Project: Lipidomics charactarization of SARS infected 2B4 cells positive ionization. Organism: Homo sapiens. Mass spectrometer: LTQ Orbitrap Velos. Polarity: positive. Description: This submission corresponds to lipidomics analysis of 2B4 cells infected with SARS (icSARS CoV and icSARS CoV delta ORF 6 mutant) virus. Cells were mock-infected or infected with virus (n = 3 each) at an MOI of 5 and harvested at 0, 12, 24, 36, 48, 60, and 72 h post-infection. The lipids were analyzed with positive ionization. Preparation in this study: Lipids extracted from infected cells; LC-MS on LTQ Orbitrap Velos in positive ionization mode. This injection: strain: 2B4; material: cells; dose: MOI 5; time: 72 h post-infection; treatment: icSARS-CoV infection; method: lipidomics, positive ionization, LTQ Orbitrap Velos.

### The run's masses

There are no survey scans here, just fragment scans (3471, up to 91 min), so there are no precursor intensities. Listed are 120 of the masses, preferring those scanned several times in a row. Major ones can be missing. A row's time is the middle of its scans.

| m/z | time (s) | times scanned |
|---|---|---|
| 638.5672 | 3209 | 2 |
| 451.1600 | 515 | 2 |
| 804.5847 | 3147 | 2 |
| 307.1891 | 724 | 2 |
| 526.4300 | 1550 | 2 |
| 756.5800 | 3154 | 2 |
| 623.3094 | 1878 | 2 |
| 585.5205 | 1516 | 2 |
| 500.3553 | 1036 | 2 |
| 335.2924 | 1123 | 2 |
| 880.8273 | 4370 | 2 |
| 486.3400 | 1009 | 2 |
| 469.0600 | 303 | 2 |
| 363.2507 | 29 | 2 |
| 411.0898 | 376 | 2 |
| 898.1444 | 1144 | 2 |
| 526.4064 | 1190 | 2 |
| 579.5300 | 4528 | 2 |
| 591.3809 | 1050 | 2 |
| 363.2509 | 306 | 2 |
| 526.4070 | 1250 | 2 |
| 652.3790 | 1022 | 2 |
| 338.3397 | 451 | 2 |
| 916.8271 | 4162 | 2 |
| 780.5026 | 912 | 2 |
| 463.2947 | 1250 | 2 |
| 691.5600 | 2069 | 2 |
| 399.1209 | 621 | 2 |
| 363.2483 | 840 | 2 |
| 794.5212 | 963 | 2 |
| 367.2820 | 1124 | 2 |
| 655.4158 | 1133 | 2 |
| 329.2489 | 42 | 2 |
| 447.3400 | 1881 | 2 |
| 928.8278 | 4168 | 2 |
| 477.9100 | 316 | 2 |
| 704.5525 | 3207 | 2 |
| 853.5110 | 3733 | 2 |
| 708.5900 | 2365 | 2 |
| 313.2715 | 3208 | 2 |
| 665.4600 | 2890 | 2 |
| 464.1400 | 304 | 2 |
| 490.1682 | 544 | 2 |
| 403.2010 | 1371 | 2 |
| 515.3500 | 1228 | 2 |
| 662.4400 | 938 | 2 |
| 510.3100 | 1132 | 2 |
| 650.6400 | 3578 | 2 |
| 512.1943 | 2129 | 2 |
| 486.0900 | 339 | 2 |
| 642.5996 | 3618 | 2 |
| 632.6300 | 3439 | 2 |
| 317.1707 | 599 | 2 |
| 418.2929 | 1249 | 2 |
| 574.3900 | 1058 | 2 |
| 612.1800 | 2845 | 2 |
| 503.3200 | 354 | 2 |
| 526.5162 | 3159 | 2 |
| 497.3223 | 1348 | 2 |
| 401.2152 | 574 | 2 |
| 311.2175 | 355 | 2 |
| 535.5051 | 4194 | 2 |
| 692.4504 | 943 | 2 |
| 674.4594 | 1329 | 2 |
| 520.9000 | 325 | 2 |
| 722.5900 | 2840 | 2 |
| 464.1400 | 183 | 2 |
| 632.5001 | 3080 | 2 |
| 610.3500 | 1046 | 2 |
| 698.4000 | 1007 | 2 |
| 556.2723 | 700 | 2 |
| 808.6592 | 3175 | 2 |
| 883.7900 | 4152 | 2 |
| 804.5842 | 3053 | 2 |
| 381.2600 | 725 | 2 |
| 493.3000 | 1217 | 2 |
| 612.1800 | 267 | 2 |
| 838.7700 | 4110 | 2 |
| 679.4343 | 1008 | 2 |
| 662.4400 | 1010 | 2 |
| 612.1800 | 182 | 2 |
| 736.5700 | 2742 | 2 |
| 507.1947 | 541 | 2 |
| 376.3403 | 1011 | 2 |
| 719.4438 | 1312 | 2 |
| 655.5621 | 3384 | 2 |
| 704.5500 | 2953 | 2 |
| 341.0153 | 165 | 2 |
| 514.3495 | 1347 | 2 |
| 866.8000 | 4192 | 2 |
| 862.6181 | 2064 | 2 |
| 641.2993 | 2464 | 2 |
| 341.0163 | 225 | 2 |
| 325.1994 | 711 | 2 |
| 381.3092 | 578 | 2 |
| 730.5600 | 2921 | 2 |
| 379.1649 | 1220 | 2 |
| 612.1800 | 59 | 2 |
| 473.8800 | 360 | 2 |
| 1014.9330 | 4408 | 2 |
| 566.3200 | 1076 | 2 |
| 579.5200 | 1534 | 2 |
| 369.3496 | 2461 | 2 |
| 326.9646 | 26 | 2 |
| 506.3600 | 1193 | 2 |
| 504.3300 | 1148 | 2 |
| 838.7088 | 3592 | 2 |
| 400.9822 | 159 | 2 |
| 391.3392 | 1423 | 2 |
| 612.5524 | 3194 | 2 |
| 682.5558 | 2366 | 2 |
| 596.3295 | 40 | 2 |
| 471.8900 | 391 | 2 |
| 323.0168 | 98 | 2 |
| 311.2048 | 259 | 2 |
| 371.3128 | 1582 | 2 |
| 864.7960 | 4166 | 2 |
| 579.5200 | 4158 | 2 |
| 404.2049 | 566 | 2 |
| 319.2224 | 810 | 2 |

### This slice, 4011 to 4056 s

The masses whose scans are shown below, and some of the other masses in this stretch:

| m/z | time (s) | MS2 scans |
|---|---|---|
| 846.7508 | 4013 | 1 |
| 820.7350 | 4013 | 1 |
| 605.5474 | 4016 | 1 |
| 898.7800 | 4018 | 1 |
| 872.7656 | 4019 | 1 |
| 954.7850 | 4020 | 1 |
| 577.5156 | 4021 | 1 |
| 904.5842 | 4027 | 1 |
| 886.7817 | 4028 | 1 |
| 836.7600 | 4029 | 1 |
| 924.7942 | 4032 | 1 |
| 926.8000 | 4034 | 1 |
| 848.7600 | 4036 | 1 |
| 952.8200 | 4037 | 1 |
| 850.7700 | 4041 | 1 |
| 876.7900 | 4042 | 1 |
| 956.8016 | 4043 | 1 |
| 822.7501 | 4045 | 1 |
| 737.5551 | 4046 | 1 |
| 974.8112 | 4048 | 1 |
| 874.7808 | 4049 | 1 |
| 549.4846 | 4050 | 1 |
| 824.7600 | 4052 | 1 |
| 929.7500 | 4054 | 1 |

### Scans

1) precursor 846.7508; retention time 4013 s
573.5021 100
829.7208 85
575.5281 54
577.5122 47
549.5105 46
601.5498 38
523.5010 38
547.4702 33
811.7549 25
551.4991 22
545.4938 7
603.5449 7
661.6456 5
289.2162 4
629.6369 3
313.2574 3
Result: Ion formula probably C53H100NO6+.

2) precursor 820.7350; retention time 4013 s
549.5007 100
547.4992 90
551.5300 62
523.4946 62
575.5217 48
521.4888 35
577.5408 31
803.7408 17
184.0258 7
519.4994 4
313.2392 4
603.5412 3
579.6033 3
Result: Ion formula probably C51H98NO6+.

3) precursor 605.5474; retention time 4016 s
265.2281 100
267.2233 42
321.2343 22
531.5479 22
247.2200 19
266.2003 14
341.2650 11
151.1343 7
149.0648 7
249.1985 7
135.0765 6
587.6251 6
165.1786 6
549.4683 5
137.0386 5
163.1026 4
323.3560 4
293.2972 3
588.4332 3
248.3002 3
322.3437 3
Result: Ion formula probably C39H73O4+.

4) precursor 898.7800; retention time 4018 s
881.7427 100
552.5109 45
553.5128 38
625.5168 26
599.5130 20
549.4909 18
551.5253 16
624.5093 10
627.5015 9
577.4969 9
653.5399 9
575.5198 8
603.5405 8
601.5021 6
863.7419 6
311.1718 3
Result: Ion formula C57H104NO6+; adduct and structure open.

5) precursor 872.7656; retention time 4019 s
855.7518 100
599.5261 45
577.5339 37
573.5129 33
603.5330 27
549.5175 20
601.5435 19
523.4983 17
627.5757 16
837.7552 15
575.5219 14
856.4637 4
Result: Ion formula C55H102NO6+; adduct and structure open. A better scan would help confirm this.

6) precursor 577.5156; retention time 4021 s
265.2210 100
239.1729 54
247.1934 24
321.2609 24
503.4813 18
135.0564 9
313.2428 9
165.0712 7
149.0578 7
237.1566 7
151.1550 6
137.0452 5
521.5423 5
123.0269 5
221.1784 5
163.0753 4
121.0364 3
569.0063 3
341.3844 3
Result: Ion formula C37H69O4+; adduct and structure open. A better scan would help confirm this.

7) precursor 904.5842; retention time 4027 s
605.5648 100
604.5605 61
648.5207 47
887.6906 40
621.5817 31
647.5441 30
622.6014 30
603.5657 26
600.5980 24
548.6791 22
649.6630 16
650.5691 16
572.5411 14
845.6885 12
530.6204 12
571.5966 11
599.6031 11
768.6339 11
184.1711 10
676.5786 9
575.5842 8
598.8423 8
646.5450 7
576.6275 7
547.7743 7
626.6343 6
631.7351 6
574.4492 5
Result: Ion formula probably C47H87NO13P+. A better scan would help confirm this. (p = 0.72).
Peak formulas, by exact mass: 768.6339: C45H86NO8+; 676.5786: C42H79NO3P+; 650.5691: C40H76NO5+; 648.5207: C40H73O4P+•; 647.5441: C37H75O8+; 621.5817: C43H75NO+•; 605.5648: C43H73O+; 604.5605: C39H74NO3+; 603.5657: C40H75O3+

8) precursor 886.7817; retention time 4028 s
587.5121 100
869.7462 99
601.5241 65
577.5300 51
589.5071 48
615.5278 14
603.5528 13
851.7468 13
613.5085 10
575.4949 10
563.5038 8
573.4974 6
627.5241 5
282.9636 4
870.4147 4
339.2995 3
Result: Ion formula C56H104NO6+; adduct and structure open.

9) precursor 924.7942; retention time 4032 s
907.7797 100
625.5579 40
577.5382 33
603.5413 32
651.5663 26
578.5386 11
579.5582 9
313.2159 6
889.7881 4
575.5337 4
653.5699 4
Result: Ion formula probably C59H106NO6+.

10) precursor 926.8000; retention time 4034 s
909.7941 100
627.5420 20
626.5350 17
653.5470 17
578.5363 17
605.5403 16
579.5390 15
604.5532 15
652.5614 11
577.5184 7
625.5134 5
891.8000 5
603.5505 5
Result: Ion formula probably C59H106NO6+. The selected precursor is its M+2 isotope peak.

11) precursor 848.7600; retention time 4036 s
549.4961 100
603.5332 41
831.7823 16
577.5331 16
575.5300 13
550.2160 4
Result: Ion formula C53H102NO6+; adduct and structure open.

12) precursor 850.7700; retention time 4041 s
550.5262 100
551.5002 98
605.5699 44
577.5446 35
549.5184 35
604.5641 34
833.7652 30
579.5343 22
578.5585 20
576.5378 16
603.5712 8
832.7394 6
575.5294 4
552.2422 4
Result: Ion formula probably C53H102NO6+. The selected precursor is its M+2 isotope peak. (p = 0.88)

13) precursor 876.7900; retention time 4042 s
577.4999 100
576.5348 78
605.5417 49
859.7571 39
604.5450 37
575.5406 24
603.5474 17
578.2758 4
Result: Ion formula probably C55H104NO6+. The selected precursor is its M+2 isotope peak.

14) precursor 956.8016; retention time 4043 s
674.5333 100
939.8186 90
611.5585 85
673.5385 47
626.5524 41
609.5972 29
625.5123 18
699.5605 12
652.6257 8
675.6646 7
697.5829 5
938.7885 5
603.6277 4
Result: Ion formula probably C63H106NO5+. A better scan would help confirm this.

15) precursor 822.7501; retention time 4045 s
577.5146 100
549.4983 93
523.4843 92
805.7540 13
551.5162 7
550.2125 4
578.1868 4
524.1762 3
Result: Ion C51H100NO6+, likely [M+NH4]+ of C51H96O6; structure open.

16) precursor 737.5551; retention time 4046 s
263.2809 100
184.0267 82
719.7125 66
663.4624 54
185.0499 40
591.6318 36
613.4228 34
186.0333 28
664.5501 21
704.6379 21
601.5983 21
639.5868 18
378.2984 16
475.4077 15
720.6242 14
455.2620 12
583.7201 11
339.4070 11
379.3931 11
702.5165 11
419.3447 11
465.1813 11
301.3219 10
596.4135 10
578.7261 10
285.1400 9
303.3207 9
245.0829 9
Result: Ion formula probably C42H78N2O6P+. A better scan would help confirm this.

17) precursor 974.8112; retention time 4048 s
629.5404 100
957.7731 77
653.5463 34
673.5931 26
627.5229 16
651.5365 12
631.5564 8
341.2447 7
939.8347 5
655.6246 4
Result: Ion formula C63H108NO6+; adduct and structure open.

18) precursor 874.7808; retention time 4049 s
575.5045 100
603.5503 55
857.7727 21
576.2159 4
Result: Ion formula probably C55H104NO6+.

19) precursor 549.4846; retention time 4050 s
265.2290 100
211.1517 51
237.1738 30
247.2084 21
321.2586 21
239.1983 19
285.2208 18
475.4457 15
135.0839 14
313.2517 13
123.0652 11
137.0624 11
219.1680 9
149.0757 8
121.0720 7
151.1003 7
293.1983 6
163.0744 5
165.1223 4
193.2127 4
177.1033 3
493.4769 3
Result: Ion formula probably C35H65O4+. A better scan would help confirm this.

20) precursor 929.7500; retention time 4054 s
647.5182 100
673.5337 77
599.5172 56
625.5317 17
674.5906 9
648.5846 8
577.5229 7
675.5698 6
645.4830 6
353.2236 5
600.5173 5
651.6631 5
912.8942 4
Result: Ion formula probably C59H102NaO6+.
Peak formulas, by exact mass: 675.5698: C46H75O3+; 651.6631: C43H87O3+; 645.4830: C41H66NaO4+; 625.5317: C36H74NaO6+; 599.5172: C43H67O+

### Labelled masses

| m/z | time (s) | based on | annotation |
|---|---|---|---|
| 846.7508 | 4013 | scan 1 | tentatively C53H100NO6+ |
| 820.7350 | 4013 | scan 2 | tentatively C51H98NO6+ |
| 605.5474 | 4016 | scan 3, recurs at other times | tentatively C39H73O4+ (perhaps background, or a peak's tail) |
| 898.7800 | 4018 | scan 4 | probably C57H104NO6+ |
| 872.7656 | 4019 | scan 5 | probably C55H102NO6+ |
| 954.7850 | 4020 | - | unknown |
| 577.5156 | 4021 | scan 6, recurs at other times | probably C37H69O4+ (perhaps background, or a peak's tail) |
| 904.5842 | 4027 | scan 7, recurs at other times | tentatively C47H87NO13P+ (perhaps background, or a peak's tail) |
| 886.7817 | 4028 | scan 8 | probably C56H104NO6+ |
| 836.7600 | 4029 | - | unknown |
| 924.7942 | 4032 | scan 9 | tentatively C59H106NO6+ |
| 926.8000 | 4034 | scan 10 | perhaps an isotope peak of C59H106NO6+ |
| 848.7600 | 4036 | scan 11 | probably C53H102NO6+ |
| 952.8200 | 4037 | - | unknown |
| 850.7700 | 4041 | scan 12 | perhaps an isotope peak of C53H102NO6+ |
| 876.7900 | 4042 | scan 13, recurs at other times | perhaps an isotope peak of C55H104NO6+ (perhaps background, or a peak's tail) |
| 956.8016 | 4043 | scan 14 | tentatively C63H106NO5+ |
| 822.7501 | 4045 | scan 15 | probably C51H96O6 [M+NH4]+ |
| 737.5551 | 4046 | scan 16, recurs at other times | tentatively C42H78N2O6P+ (perhaps background, or a peak's tail) |
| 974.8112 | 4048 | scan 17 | probably C63H108NO6+ |
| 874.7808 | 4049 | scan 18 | tentatively C55H104NO6+ |
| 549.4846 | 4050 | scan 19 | tentatively C35H65O4+ |
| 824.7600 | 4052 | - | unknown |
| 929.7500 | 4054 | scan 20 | tentatively C59H102NaO6+ |